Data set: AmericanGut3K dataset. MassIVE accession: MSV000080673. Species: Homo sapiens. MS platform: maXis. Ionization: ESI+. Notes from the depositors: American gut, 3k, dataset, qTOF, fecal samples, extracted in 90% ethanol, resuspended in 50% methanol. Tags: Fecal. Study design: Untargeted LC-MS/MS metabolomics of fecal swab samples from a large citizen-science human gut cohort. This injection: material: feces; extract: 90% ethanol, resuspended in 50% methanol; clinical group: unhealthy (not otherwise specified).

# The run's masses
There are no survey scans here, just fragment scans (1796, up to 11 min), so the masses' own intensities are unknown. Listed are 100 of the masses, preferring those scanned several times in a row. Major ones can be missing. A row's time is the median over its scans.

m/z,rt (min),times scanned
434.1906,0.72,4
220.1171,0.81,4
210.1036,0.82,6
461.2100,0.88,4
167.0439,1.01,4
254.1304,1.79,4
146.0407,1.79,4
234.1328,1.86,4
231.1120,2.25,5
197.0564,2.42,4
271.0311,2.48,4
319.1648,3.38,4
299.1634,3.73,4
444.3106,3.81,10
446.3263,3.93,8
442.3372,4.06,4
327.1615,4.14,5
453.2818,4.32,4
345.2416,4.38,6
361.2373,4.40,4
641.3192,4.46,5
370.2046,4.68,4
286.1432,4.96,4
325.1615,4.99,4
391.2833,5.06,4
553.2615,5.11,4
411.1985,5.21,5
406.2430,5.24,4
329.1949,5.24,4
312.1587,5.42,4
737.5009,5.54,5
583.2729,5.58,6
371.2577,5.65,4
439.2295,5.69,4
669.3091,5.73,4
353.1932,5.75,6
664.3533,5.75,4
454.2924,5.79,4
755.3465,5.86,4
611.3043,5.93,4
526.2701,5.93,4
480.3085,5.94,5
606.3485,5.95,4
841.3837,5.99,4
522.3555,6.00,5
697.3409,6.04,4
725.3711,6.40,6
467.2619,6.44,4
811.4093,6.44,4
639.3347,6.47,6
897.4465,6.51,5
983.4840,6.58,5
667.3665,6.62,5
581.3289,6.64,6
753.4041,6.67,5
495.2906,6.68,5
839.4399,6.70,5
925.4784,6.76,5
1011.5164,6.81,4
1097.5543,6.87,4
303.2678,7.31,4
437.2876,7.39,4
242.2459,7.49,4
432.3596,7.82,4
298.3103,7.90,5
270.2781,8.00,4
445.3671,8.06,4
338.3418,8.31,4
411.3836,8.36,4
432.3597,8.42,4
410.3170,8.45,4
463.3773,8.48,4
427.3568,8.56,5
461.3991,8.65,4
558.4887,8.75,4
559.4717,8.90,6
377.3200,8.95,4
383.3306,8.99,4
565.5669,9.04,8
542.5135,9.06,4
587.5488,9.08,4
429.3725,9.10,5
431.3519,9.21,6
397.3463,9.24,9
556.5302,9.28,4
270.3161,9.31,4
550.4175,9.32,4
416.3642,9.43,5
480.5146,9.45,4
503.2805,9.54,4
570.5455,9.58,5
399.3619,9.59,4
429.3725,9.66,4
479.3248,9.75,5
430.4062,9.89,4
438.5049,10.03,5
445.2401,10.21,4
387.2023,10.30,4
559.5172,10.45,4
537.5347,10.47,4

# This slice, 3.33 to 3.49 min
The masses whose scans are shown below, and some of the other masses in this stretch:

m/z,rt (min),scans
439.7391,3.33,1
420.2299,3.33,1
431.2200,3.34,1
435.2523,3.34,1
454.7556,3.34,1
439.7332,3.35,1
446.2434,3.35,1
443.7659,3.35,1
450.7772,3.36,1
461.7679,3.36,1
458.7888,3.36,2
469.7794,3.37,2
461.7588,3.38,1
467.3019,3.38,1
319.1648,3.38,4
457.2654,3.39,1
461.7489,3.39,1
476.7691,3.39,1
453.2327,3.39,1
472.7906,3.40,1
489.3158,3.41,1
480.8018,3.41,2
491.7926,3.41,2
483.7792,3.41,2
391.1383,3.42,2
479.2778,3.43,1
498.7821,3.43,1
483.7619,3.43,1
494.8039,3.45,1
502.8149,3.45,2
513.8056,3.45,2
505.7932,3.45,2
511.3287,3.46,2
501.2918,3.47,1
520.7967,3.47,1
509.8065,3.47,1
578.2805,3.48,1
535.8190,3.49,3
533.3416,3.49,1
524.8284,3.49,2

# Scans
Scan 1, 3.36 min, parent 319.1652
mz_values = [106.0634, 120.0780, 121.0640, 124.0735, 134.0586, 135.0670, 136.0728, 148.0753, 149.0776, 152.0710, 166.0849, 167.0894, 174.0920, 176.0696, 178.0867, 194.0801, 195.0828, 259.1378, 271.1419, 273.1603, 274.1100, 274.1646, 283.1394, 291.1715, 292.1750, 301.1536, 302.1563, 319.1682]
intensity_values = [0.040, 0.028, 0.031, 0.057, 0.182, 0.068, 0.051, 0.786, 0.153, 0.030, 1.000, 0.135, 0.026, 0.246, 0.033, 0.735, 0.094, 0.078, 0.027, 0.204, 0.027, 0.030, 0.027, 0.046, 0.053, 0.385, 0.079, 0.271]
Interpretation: Ion C17H23N2O4+, likely [M+H]+ of C17H22N2O4; structure open.
Peak formulas, by exact mass: 148.0753 C9H10NO+ | 166.0849 C9H12NO2+ | 176.0696 C10H10NO2+ | 194.0801 C10H12NO3+ | 273.1603 C16H21N2O2+ | 291.1715 C16H23N2O3+ | 301.1536 C17H21N2O3+ | 319.1682 C17H23N2O4+ precursor

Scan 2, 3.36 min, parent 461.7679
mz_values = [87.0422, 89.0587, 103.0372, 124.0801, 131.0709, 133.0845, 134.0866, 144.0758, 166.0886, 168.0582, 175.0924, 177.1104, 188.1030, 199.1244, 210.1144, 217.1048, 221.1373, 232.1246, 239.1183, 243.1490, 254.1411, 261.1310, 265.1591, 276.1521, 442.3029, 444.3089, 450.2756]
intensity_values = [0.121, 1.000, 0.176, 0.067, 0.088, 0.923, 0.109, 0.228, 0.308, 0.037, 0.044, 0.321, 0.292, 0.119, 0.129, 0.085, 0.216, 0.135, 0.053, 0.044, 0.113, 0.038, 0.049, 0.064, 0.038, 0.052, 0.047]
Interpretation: Small ions: 144.0758 C5H10N3O2+, 131.0709 C6H11O3+, 89.0587 C4H9O2+. No confident formula. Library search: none.

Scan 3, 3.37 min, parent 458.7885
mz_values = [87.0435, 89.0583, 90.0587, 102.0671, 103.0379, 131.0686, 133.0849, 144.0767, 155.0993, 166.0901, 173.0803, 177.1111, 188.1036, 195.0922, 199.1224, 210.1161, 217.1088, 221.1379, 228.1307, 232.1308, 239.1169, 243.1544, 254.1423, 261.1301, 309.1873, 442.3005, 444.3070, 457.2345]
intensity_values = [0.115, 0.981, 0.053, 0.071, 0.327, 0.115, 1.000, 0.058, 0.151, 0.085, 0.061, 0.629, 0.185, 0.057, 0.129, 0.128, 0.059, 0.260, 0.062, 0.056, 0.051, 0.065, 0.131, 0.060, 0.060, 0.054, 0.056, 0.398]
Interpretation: Small ions: 103.0379 C4H7O3+, 87.0435 C4H7O2+. No confident formula. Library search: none.

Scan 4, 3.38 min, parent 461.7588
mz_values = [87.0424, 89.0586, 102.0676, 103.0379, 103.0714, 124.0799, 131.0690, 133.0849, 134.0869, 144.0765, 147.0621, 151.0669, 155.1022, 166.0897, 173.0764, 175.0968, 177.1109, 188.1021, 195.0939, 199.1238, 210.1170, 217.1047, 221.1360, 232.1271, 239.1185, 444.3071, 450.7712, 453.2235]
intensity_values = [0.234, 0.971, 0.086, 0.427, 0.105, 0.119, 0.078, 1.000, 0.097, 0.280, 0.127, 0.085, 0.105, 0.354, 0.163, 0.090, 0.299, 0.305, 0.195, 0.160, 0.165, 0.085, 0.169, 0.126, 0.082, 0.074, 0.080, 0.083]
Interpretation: Small ions: 103.0379 C4H7O3+, 89.0586 C4H9O2+. No confident formula. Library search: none.

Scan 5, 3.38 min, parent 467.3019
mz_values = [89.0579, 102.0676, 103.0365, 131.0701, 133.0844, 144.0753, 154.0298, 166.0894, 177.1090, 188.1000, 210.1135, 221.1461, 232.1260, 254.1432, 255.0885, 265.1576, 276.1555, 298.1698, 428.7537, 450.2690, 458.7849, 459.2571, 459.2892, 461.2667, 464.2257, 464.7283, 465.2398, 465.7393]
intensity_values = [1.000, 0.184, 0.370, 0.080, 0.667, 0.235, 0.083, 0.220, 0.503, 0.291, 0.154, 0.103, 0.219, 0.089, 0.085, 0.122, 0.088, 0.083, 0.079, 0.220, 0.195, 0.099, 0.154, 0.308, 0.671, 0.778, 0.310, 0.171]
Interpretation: Ion formula probably C26H43O7+. A better scan would help confirm this. Some main peaks are unassigned, so the spectrum may be mixed.

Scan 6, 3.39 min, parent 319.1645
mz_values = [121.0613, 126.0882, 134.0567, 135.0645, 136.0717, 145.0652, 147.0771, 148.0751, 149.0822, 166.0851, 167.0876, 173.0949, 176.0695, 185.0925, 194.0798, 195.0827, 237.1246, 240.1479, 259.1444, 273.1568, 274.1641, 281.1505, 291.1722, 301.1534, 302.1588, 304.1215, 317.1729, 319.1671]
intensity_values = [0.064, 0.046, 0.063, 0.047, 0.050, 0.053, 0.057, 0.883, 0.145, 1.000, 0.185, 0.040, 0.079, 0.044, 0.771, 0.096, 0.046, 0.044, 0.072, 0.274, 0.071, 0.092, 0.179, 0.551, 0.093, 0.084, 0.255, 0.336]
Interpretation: Ion C17H23N2O4+, likely [M+H]+ of C17H22N2O4; structure open.
Peak formulas, by exact mass: 121.0613 C3H9N2O3+ | 135.0645 C5H11O4+ | 145.0652 C10H9O+ | 147.0771 C5H11N2O3+ | 148.0751 C9H10NO+ | 149.0822 C9H11NO+• | 166.0851 C9H12NO2+ | 176.0695 C10H10NO2+ | 185.0925 C8H13N2O3+ | 194.0798 C10H12NO3+ | 259.1444 C15H19N2O2+ | 281.1505 C14H21N2O4+ | 301.1534 C17H21N2O3+ | 319.1671 C17H23N2O4+ precursor

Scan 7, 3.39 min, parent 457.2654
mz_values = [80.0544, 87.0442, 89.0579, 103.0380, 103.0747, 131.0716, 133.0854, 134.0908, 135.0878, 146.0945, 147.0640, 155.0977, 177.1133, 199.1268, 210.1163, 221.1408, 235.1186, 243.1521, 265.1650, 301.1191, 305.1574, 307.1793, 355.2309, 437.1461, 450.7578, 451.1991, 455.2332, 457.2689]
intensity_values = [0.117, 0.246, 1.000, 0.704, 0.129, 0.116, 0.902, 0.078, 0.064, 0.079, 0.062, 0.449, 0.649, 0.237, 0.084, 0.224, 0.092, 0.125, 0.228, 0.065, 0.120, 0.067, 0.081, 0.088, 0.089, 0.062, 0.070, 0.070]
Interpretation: Ion formula probably C20H41O11+. A better scan would help confirm this.

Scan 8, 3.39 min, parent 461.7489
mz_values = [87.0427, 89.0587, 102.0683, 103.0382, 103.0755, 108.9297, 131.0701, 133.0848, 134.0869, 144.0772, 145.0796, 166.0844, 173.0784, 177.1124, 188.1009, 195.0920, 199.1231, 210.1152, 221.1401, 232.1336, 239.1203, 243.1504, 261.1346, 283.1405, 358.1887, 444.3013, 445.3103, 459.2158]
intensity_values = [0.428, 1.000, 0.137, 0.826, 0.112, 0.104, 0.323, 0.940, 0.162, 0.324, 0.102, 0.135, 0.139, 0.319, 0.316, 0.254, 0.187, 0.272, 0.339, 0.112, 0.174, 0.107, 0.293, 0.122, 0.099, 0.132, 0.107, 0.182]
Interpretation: Small ions: 103.0755 C5H11O2+, 103.0382 C4H7O3+, 89.0587 C4H9O2+. No confident formula. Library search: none.

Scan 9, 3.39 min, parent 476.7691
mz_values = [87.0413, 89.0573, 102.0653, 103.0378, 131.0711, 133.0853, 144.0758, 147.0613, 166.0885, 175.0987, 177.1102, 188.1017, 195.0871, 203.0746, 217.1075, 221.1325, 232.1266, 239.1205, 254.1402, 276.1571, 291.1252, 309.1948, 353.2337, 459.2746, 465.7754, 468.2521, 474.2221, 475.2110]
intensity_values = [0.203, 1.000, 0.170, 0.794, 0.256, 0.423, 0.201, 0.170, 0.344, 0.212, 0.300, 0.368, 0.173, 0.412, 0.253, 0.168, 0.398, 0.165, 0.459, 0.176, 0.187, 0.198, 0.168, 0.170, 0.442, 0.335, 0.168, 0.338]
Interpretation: Small ions: 144.0758 C5H10N3O2+, 103.0378 C4H7O3+, 102.0653 C3H8N3O+. No confident formula. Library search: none.

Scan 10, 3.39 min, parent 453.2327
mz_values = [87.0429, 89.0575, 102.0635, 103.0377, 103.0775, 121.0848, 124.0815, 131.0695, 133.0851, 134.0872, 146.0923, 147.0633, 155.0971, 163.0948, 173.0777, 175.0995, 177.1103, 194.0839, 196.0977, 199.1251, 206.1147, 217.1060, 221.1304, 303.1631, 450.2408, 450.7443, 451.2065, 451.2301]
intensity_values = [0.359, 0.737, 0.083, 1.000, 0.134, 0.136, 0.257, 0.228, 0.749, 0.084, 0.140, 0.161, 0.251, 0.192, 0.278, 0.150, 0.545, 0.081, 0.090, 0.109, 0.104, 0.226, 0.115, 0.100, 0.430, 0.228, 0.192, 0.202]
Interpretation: Ion formula probably C20H37O11+. A better scan would help confirm this. Some main peaks are unassigned, so the spectrum may be mixed.

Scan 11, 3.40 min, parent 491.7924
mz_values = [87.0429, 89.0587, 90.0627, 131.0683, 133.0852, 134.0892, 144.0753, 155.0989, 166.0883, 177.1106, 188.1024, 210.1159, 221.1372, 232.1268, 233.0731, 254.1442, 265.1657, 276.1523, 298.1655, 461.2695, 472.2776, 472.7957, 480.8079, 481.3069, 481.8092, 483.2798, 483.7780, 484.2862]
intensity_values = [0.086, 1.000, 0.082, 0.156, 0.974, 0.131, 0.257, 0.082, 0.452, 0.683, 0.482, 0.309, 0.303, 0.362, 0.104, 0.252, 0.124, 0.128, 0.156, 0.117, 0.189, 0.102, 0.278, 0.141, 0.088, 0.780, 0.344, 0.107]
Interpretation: Small ions: 89.0587 C4H9O2+, 87.0429 C4H7O2+. No confident formula. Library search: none.

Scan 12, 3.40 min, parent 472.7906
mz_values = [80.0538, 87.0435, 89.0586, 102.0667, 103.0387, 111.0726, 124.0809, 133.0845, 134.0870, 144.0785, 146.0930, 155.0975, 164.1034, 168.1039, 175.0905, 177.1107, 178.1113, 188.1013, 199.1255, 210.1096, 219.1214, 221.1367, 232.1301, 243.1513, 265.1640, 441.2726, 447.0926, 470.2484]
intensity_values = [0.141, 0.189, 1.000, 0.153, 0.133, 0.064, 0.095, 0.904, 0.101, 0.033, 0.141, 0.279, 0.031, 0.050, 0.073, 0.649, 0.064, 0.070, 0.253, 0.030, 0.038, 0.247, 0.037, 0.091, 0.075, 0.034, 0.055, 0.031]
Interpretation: Small ions: 103.0387 C4H7O3+, 89.0586 C4H9O2+, 87.0435 C4H7O2+. No confident formula. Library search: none.

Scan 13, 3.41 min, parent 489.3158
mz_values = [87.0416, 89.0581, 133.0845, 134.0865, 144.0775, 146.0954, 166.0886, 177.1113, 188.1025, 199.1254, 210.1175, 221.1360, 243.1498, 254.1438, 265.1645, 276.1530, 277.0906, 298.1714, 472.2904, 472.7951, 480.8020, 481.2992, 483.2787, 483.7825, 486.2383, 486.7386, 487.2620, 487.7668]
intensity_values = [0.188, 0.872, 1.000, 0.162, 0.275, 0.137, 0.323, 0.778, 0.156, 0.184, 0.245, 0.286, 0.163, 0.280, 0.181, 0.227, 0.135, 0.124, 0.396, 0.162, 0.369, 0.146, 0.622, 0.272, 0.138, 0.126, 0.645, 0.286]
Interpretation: Precursor loses NH3 to 472.2904. Small ions: 146.0954 C10H12N+. No confident formula. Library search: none.

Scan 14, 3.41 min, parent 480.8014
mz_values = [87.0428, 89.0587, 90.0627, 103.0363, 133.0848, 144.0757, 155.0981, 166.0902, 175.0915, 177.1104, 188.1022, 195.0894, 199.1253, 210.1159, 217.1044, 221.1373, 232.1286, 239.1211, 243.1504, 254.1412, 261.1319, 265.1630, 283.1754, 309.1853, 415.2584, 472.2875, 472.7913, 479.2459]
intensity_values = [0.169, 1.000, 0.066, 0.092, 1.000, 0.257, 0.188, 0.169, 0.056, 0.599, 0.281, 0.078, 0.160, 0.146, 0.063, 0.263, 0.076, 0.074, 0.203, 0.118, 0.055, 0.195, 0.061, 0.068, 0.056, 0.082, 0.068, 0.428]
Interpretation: Small ions: 144.0757 C5H10N3O2+, 89.0587 C4H9O2+, 87.0428 C4H7O2+. No confident formula. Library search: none.

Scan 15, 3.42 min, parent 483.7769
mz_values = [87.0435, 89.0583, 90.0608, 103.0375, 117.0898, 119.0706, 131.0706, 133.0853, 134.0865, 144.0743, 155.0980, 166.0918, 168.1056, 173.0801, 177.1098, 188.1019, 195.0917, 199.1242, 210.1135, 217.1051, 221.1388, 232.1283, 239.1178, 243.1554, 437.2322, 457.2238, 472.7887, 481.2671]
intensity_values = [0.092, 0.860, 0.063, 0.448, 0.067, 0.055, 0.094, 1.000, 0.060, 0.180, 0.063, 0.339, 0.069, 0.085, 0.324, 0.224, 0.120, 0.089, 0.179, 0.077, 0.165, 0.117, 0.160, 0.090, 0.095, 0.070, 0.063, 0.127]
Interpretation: Small ions: 131.0706 C6H11O3+, 119.0706 C5H11O3+, 87.0435 C4H7O2+. No confident formula. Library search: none.

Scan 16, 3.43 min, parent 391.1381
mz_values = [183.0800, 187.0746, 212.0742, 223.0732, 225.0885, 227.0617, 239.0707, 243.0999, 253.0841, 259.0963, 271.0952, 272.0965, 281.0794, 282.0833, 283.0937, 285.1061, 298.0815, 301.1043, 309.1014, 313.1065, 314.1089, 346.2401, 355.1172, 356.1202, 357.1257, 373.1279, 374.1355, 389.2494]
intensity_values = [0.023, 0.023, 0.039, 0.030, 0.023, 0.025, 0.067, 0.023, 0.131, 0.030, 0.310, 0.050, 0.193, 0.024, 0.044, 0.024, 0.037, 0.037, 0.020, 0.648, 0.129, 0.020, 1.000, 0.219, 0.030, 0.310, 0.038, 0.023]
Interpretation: Ion C20H23O8+, likely [M+H]+ of C20H22O8; structure open.
Ranked candidates for C20H22O8 [M+H]+: COc1cc(CCC(=O)O)cc(-c2cc(CCC(=O)O)cc(OC)c2O)c1O: 0.30 | COc1ccc(-c2c(CCC(=O)O)cc(OC)c(OC)c2OC)c(C(=O)O)c1: 0.04 | not listed: 0.66
Peak formulas, by exact mass: 239.0707 C15H11O3+ | 253.0841 C16H13O3+ | 271.0952 C16H15O4+ | 281.0794 C17H13O4+ | 313.1065 C18H17O5+ | 355.1172 C20H19O6+ | 373.1279 C20H21O7+

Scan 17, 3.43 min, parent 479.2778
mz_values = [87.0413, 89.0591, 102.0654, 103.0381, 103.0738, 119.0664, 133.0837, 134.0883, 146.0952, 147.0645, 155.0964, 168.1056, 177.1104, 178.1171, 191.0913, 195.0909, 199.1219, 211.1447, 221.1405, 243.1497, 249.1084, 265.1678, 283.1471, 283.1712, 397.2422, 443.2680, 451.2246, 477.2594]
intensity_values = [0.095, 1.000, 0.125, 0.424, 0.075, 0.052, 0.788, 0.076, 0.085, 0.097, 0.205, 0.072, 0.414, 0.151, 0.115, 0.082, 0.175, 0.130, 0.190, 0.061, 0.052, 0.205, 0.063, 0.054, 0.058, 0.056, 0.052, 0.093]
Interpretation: Small ions: 103.0381 C4H7O3+, 102.0654 C3H8N3O+, 89.0591 C4H9O2+. No confident formula. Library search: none.

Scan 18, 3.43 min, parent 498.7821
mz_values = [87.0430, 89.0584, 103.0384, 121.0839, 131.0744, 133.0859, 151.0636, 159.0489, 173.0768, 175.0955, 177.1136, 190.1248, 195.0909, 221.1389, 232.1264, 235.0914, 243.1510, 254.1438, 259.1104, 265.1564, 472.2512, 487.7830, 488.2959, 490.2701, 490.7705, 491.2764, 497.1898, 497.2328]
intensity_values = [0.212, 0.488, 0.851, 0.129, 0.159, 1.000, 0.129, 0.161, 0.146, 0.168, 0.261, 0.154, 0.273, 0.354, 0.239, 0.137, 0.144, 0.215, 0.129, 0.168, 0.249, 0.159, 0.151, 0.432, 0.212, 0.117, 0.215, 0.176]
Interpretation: Small ions: 133.0859 C6H13O3+, 103.0384 C4H7O3+, 87.0430 C4H7O2+. No confident formula. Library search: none.

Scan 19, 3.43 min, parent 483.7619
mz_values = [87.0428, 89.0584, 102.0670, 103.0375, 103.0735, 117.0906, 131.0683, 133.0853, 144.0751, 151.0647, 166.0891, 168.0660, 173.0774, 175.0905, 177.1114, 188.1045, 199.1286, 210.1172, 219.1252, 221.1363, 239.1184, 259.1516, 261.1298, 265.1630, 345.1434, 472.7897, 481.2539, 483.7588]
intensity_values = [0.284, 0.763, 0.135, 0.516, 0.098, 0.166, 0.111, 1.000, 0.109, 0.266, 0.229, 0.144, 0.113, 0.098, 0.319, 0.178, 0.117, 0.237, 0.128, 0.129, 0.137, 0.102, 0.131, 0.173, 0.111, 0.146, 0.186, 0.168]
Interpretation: Ion formula probably C12H5BrCl6NO2+. Some main peaks are unassigned, so the spectrum may be mixed.

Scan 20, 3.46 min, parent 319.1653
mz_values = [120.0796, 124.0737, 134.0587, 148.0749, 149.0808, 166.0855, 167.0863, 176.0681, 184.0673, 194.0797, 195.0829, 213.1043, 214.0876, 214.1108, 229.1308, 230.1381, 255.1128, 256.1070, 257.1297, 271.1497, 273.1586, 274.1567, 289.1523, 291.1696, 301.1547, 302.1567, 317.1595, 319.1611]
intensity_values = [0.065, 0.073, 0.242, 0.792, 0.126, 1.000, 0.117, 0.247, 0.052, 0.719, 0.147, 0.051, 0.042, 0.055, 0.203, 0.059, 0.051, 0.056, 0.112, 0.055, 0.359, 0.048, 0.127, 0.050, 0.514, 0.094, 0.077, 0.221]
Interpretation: Ion C17H23N2O4+, likely [M+H]+ of C17H22N2O4; structure open.
Peak formulas, by exact mass: 120.0796 C8H10N+ | 134.0587 C8H8NO+ | 148.0749 C9H10NO+ | 166.0855 C9H12NO2+ | 194.0797 C10H12NO3+ | 230.1381 C11H20NO4+ | 255.1128 C15H15N2O2+ | 273.1586 C16H21N2O2+ | 289.1523 C16H21N2O3+ | 291.1696 C16H23N2O3+ | 301.1547 C17H21N2O3+

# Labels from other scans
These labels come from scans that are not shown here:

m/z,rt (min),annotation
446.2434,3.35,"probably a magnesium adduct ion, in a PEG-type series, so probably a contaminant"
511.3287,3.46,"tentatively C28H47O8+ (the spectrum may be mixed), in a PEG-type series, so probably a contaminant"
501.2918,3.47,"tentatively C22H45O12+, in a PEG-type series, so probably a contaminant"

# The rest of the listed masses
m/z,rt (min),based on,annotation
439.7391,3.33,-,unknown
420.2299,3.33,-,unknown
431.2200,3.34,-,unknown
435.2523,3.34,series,"likely an ethoxylated polymer, one of a series with steps of C2H4O"
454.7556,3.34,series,"likely an ethoxylated polymer, one of a series with steps of C2H4O"
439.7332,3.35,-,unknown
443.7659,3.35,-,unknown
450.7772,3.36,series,"likely an ethoxylated polymer, one of a series with steps of C2H4O"
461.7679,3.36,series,"likely an ethoxylated polymer, one of a series with steps of C2H4O"
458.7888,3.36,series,"likely an ethoxylated polymer, one of a series with steps of C2H4O"
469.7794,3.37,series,"likely an ethoxylated polymer, one of a series with steps of C2H4O"
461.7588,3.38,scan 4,unknown
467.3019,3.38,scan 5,"tentatively C26H43O7+ (the spectrum may be mixed), in a PEG-type series, so probably a contaminant"
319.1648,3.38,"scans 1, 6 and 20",probably C17H22N2O4 [M+H]+
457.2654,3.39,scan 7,"tentatively C20H41O11+, in a PEG-type series, so probably a contaminant"
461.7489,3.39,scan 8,unknown
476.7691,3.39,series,"likely an ethoxylated polymer, one of a series with steps of C2H4O"
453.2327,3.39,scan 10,tentatively C20H37O11+ (the spectrum may be mixed)
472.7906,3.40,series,"likely an ethoxylated polymer, one of a series with steps of C2H4O"
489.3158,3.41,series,"likely an ethoxylated polymer, one of a series with steps of C2H4O"
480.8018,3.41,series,"likely an ethoxylated polymer, one of a series with steps of C2H4O"
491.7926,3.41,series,"likely an ethoxylated polymer, one of a series with steps of C2H4O"
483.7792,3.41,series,"likely an ethoxylated polymer, one of a series with steps of C2H4O"
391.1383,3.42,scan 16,probably C20H22O8 [M+H]+
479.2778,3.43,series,"likely an ethoxylated polymer, one of a series with steps of C2H4O"
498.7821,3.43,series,"likely an ethoxylated polymer, one of a series with steps of C2H4O"
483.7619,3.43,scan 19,tentatively C12H5BrCl6NO2+ (the spectrum may be mixed)
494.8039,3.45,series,"likely an ethoxylated polymer, one of a series with steps of C2H4O"
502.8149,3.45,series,"likely an ethoxylated polymer, one of a series with steps of C2H4O"
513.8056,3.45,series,"likely an ethoxylated polymer, one of a series with steps of C2H4O"
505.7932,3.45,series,"likely an ethoxylated polymer, one of a series with steps of C2H4O"
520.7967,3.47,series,"likely an ethoxylated polymer, one of a series with steps of C2H4O"
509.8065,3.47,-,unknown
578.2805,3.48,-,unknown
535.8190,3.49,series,"likely an ethoxylated polymer, one of a series with steps of C2H4O"
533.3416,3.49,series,"likely an ethoxylated polymer, one of a series with steps of C2H4O"
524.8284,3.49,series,"likely an ethoxylated polymer, one of a series with steps of C2H4O"